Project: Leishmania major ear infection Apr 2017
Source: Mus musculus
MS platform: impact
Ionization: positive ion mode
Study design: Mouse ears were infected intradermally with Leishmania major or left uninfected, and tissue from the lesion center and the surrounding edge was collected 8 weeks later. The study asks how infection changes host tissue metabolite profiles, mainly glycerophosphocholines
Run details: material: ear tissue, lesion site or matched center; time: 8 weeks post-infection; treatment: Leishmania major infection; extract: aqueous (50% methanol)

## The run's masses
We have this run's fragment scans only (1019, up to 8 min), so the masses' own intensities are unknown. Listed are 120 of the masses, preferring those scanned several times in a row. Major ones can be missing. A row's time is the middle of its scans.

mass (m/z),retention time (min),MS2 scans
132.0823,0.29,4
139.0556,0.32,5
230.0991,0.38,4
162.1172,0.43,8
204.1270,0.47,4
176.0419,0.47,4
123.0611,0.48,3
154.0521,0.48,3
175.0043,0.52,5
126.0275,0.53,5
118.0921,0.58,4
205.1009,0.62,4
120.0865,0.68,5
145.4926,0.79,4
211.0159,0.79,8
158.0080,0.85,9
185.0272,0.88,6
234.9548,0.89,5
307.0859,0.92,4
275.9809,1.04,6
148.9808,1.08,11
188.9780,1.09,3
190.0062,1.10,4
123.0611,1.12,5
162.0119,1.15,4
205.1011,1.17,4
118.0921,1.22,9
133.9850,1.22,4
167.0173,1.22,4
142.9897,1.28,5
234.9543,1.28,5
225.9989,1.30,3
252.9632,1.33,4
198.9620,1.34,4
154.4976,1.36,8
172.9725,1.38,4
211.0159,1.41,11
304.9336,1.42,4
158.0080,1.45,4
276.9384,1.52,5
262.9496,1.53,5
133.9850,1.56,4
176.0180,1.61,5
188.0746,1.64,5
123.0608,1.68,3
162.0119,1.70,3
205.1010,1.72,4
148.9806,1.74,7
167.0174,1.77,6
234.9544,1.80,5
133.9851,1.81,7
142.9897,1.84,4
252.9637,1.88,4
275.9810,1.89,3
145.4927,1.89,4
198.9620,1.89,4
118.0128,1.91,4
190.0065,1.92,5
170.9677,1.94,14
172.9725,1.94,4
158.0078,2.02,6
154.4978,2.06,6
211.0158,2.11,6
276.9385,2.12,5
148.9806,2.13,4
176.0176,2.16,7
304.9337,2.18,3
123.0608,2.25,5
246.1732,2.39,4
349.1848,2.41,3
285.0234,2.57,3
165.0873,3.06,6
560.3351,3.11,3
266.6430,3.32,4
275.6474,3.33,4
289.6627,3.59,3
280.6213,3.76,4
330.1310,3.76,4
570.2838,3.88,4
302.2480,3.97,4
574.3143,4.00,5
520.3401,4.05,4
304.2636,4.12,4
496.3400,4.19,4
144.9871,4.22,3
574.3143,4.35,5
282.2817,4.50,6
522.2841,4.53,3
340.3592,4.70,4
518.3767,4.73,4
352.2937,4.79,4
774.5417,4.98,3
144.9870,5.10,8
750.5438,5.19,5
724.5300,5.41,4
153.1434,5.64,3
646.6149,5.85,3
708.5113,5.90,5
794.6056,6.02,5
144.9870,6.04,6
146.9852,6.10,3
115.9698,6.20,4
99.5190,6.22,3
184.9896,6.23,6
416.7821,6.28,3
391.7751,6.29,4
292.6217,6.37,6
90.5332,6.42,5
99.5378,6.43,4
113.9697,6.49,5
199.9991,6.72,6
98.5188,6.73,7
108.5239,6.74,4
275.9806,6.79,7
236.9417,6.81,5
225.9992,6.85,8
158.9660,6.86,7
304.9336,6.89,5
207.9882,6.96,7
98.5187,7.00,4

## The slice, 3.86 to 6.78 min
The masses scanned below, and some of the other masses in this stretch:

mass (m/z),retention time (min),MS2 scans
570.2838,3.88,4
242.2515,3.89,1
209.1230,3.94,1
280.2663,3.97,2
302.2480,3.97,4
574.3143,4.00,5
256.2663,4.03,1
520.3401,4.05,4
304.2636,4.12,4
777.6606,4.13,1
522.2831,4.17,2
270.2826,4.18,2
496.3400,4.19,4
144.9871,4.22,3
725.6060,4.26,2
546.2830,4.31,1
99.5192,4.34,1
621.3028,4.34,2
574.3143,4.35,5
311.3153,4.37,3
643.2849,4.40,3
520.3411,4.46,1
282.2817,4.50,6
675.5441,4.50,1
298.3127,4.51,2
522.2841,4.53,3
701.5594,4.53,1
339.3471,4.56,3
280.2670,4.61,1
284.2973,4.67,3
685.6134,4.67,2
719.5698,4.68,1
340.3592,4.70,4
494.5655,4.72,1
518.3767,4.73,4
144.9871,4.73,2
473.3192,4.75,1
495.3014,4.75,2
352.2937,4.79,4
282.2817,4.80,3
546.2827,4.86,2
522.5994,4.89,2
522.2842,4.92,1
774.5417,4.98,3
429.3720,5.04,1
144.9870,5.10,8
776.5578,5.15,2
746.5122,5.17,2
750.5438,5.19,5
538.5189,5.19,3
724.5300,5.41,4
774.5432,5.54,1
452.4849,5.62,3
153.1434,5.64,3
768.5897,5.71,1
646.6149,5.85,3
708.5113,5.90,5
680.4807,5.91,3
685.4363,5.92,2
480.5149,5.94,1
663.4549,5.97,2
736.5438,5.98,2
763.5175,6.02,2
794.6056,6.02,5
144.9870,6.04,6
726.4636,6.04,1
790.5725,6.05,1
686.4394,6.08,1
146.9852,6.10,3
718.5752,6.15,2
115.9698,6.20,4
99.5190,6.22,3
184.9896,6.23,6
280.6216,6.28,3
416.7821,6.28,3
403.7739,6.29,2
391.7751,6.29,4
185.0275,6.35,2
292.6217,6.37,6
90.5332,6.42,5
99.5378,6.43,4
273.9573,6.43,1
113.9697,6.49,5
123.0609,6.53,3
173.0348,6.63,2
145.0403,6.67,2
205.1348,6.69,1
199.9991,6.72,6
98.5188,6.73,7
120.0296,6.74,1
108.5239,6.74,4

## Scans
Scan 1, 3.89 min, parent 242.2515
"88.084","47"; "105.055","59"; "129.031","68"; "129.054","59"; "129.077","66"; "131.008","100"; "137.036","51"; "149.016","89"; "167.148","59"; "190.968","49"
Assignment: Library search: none. No confident formula.

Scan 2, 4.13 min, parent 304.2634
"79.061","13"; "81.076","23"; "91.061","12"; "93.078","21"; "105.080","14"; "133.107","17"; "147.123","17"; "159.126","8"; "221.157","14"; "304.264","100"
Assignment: Tentative composition C20H34NO+. Some main peaks are unassigned, so the spectrum may be mixed.

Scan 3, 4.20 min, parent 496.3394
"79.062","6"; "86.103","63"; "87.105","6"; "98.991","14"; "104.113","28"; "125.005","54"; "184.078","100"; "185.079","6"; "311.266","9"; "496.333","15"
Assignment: Ion formula C24H51NO7P+; adduct and structure open. This scan alone may not settle the call. Some main peaks are unassigned, so the spectrum may be mixed.

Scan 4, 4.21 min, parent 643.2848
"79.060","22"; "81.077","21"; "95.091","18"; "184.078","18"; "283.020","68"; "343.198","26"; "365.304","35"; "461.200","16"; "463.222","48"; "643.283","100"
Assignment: Tentatively the lipid LPI 20:4 (C29H49O12P, [M+Na]+). This ion alone may not settle the call. Estimated probability 0.68.
Fragment ions: 643.283 C29H49NaO12P+ precursor; 463.222 C23H37NaO6P+ (C6H12O6 lost); 343.198 C14H31O9+; 283.020 C6H13NaO9P+

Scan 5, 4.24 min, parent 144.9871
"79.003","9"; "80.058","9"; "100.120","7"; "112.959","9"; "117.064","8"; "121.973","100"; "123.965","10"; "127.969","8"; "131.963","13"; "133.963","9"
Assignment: Reads as inorganic or metal-containing ion. This scan alone may not settle the call. Estimated probability 0.67.

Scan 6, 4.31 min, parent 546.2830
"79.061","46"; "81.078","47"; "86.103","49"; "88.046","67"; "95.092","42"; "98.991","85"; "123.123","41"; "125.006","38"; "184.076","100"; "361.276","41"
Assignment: Tentative composition C24H46NNaO9P+. This ion alone may not settle the call. Some main peaks are unassigned, so the spectrum may be mixed.

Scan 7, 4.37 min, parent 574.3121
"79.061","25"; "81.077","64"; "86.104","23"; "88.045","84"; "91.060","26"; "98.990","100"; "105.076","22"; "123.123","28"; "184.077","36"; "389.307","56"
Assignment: Tentative composition C28H49NO9P+.

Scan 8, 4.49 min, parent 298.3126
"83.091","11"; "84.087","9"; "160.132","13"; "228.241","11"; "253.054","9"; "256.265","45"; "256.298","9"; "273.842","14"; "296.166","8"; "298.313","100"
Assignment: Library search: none. No confident formula. Mass differences fit C3H6 to 256.265.

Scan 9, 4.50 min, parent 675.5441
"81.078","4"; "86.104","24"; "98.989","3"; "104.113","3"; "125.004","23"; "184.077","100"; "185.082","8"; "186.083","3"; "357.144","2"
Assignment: Probably SM 32:1;O2, C37H75N2O6P, as [M+H]+. Estimated probability 0.87.
Fragment ions: 184.077 C12H10NO+

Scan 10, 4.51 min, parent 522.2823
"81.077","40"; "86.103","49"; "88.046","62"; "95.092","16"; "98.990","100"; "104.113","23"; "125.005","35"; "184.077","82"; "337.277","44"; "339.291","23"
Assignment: Tentative composition C24H45NO9P+. Some main peaks are unassigned, so the spectrum may be mixed.

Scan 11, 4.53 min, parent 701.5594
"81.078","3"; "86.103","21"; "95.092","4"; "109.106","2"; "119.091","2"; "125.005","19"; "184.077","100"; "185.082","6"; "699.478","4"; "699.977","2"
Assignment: [M+H]+ of SM 34:2;O2, C39H77N2O6P. Estimated probability 0.92.
Fragment ions: 184.077 C12H10NO+

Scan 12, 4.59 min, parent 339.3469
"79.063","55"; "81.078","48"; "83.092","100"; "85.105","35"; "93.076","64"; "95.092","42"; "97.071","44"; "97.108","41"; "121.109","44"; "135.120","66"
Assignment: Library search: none. No confident formula.

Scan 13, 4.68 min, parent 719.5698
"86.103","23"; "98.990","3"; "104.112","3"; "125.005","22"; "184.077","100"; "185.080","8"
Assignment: Tentative composition C39H80N2O7P+. This scan alone may not settle the call. Estimated probability 0.70.
Fragment ions: 184.077 C12H10NO+

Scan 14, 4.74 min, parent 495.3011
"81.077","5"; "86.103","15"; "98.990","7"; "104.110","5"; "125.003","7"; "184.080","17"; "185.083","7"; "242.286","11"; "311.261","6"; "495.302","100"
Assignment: Ion formula C29H45NaO3P+; adduct and structure open. This ion alone may not settle the call.

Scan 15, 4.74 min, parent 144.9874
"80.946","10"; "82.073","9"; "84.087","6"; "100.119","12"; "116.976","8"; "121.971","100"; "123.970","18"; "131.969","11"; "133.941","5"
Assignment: Reads as inorganic or metal-containing ion. Estimated probability 0.80.

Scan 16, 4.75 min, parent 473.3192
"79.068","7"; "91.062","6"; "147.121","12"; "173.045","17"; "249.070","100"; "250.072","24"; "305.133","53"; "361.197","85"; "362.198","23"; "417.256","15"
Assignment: C29H46O3P+; most likely C29H45O3P as [M+H]+. No structure assigned.

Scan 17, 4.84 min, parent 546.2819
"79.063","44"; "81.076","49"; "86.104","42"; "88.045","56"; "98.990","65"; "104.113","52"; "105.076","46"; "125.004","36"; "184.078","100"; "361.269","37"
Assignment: Tentatively the lipid LPS 20:4 (C26H44NO9P, [M+H]+).

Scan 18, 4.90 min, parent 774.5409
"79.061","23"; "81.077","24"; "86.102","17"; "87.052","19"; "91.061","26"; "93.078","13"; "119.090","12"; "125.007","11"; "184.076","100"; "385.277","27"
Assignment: Tentative composition C45H77NO7P+.

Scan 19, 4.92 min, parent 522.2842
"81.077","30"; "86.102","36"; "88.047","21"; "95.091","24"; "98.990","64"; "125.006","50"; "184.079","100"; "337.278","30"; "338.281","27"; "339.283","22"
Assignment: Tentative composition C24H45NO9P+. This scan alone may not settle the call.

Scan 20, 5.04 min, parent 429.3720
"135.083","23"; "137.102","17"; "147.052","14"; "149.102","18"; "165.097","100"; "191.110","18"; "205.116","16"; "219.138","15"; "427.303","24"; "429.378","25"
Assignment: Ion formula C29H49O2+; adduct and structure open. Some main peaks are unassigned, so the spectrum may be mixed.

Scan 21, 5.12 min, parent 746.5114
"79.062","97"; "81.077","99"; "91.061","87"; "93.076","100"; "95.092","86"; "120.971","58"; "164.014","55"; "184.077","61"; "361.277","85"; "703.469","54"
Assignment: Tentative composition C41H74NNaO7P+. This ion alone may not settle the call.

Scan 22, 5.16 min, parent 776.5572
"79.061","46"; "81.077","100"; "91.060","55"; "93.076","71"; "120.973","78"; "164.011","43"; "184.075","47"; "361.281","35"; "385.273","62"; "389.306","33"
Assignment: Ion formula C45H79NO7P+; adduct and structure open.

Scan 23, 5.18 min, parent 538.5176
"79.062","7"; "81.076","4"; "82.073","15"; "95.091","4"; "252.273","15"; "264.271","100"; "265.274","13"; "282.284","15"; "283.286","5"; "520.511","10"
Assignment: Tentatively the lipid Cer 34:1;O2 (C34H67NO3, [M+H]+). This scan alone may not settle the call. Estimated probability 0.52.
Fragment ions: 520.511 C34H66NO2+ (H2O lost); 264.271 C18H34N+

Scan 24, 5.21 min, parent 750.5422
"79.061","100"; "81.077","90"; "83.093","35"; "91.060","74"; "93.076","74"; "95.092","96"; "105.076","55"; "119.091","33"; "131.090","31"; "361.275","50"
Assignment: Tentative composition C43H77NO7P+. The call may need more than this one scan.

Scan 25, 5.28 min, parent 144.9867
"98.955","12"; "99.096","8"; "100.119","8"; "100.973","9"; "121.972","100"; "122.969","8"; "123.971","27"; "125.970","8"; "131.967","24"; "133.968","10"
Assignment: Reads as inorganic or metal-containing ion. Estimated probability 0.80.

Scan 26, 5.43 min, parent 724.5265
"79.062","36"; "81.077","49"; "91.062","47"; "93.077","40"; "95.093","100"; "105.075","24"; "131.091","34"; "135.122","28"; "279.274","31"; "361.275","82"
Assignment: Tentative composition C41H75NO7P+.

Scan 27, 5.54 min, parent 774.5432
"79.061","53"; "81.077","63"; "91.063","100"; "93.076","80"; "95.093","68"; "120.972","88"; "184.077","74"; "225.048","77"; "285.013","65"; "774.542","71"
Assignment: Tentative composition C45H77NO7P+.

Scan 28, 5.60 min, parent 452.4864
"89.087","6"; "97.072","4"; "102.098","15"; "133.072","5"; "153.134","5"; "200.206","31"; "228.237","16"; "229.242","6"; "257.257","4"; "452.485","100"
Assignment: Tentative composition C30H62NO+. This scan alone may not settle the call.

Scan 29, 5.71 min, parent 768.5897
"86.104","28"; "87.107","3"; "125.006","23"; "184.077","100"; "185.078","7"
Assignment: Probably PC O-36:4, C44H82NO7P, as [M+H]+. Estimated probability 0.78.
Fragment ions: 184.077 C12H10NO+

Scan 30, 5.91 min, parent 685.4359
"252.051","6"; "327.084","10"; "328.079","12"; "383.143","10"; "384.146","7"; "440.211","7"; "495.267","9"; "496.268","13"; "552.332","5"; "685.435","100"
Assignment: Ion formula C42H63NaO4P+; adduct and structure open. This ion alone may not settle the call.

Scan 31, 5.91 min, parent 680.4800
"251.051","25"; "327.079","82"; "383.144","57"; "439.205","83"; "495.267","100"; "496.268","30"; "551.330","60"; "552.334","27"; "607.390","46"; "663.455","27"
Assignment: Ion formula C42H67NO4P+; adduct and structure open. Estimated probability 0.94.
Fragment ions: 663.455 C42H64O4P+ (NH3 lost); 607.390 C38H56O4P+ (C4H11N lost); 551.330 C34H48O4P+ (C8H19N lost); 495.267 C30H40O4P+ (C12H27N lost); 439.205 C26H32O4P+; 383.144 C22H24O4P+

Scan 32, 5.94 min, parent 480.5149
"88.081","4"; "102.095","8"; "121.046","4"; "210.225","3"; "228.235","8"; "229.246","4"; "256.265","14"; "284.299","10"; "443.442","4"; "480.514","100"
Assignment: Tentative composition C32H66NO+.

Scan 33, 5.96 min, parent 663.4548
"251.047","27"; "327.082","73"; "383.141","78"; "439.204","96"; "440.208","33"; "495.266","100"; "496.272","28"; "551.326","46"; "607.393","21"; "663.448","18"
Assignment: Tentative: Tris(2,4-di-tert-butylphenyl)phosphate (C42H63O4P, [M+H]+), CC(C)(C)c1ccc(OP(=O)(Oc2ccc(C(C)(C)C)cc2C(C)(C)C)Oc2ccc(C(C)(C)C)cc2C(C)(C)C)c(C(C)(C)C)c1, or a close isomer.
Fragment ions: 607.393 C38H56O4P+ (C4H8 lost); 495.266 C30H40O4P+ (C12H24 lost); 439.204 C26H32O4P+; 383.141 C22H24O4P+

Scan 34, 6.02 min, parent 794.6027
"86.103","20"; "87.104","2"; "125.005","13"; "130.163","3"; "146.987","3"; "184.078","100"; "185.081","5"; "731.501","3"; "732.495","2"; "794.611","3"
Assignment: C46H85NO7P+; most likely C46H84NO7P as [M+H]+. No structure assigned. Estimated probability 0.81. Likely class: Glycerophospholipids. This scan alone may not settle the call.
Fragment ions: 794.611 C46H85NO7P+ precursor; 184.078 C12H10NO+

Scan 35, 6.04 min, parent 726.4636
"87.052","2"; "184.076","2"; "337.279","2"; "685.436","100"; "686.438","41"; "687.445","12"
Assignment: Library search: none. Formula candidates: C35H68NO14+, score 0.59.

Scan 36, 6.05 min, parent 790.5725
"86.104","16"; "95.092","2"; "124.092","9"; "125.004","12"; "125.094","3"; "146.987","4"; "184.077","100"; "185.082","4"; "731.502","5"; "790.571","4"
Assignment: Probably PC O-38:7, C46H80NO7P, as [M+H]+. Estimated probability 0.77.
Fragment ions: 790.571 C46H81NO7P+ precursor; 731.502 C43H72O7P+ (C3H9N lost); 184.077 C12H10NO+

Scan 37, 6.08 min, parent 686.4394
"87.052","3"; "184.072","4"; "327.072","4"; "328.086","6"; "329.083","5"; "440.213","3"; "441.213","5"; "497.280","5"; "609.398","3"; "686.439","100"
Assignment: Tentative composition C36H65NO9P+. This scan alone may not settle the call.

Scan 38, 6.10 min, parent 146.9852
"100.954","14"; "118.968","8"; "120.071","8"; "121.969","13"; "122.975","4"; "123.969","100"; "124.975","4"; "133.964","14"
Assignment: Reads as inorganic or metal-containing ion. Estimated probability 0.80.

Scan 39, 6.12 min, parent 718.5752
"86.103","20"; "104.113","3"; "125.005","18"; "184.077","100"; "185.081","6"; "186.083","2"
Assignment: C40H81NO7P+; most likely C40H80NO7P as [M+H]+. No structure assigned. Estimated probability 0.85. Likely class: Glycerophospholipids. This scan alone may not settle the call.
Fragment ions: 184.077 C12H10NO+

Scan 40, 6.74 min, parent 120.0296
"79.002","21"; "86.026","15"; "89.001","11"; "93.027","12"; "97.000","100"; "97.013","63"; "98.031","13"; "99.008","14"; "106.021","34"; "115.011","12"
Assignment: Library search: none. No confident formula.

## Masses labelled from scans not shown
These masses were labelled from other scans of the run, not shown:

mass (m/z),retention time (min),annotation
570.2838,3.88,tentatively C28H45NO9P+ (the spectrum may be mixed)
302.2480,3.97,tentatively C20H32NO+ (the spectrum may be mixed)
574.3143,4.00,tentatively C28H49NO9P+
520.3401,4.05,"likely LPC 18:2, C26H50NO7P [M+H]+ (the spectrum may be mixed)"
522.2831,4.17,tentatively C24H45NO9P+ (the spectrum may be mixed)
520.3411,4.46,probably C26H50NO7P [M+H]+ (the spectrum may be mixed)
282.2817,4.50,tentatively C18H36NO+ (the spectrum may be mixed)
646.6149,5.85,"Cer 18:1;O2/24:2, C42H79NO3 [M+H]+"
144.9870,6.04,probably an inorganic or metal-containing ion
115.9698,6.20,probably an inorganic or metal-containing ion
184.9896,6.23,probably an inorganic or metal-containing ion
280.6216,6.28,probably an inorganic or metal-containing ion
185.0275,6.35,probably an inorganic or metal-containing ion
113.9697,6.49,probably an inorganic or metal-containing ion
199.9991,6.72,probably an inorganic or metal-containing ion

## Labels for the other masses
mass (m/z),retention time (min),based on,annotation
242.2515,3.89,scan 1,unknown
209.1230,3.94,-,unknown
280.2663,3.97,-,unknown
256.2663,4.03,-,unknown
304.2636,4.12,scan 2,tentatively C20H34NO+ (the spectrum may be mixed)
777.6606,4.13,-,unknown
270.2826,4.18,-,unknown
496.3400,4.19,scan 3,probably C24H51NO7P+ (the spectrum may be mixed)
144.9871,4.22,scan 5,probably an inorganic or metal-containing ion
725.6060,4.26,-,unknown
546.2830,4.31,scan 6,tentatively C24H46NNaO9P+ (the spectrum may be mixed)
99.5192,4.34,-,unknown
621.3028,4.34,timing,probably [M+H]+ of the molecule that gives 643.2849 (tentatively LPI 20:4)
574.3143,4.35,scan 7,tentatively C28H49NO9P+
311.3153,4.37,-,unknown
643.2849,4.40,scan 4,"tentatively LPI 20:4, C29H49O12P [M+Na]+"
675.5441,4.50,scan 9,"likely SM 32:1;O2, C37H75N2O6P [M+H]+"
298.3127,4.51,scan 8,unknown
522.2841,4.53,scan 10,tentatively C24H45NO9P+ (the spectrum may be mixed)
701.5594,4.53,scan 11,"SM 34:2;O2, C39H77N2O6P [M+H]+"
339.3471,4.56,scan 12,unknown
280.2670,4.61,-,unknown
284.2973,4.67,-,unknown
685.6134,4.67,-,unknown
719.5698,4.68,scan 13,tentatively C39H80N2O7P+
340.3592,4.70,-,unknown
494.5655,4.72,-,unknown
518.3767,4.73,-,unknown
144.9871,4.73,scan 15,probably an inorganic or metal-containing ion
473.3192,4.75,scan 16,probably C29H45O3P [M+H]+
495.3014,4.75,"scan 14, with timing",probably [M+Na]+ of the molecule that gives 473.3192 (C29H45O3P)
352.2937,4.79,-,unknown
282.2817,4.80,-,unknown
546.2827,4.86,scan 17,"tentatively LPS 20:4, C26H44NO9P [M+H]+"
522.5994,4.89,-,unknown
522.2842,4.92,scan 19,tentatively C24H45NO9P+
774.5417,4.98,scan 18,tentatively C45H77NO7P+
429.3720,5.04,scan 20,probably C29H49O2+ (the spectrum may be mixed)
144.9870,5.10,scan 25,probably an inorganic or metal-containing ion
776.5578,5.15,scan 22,probably C45H79NO7P+
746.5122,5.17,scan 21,tentatively C41H74NNaO7P+
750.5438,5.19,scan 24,tentatively C43H77NO7P+
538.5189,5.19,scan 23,"tentatively Cer 34:1;O2, C34H67NO3 [M+H]+"
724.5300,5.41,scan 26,tentatively C41H75NO7P+
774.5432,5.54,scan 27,tentatively C45H77NO7P+
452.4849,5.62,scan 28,tentatively C30H62NO+
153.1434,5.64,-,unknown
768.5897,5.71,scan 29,"likely PC O-36:4, C44H82NO7P [M+H]+"
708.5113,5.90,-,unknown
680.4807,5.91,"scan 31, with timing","probably [M+NH4]+ of the molecule that gives 663.4549 (tentatively Tris(2,4-di-tert-butylphenyl)phosphate or an isomer), usually a lab contaminant"
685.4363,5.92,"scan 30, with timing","probably [M+Na]+ of the molecule that gives 663.4549 (tentatively Tris(2,4-di-tert-butylphenyl)phosphate or an isomer), usually a lab contaminant"
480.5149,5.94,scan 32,tentatively C32H66NO+
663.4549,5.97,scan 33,"tentatively Tris(2,4-di-tert-butylphenyl)phosphate or an isomer, C42H63O4P [M+H]+, usually a lab contaminant"
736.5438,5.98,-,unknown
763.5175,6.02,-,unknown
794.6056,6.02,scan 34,probably C46H84NO7P [M+H]+
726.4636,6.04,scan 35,unknown
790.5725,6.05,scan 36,"likely PC O-38:7, C46H80NO7P [M+H]+"
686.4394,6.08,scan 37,tentatively C36H65NO9P+
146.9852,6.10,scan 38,probably an inorganic or metal-containing ion
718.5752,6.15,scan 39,probably C40H80NO7P [M+H]+
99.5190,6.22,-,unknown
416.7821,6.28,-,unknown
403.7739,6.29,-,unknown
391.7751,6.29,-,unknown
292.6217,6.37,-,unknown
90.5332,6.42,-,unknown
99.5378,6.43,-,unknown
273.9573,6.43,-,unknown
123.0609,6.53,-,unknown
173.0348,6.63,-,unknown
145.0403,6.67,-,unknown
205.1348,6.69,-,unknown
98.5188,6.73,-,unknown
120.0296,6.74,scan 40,unknown
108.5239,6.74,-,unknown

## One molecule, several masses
- At 4.40 min, 2 masses probably come from one molecule, tentatively LPI 20:4 (C29H49O12P): 643.2849 [M+Na]+ and 621.3028 [M+H]+.
- At 4.75 min, 2 masses probably come from one molecule, C29H45O3P: 473.3192 [M+H]+ and 495.3014 [M+Na]+.
- At 5.97 min, 3 masses probably come from one molecule, tentatively Tris(2,4-di-tert-butylphenyl)phosphate or an isomer (C42H63O4P), usually a lab contaminant: 663.4549 [M+H]+, 685.4363 [M+Na]+ and 680.4807 [M+NH4]+.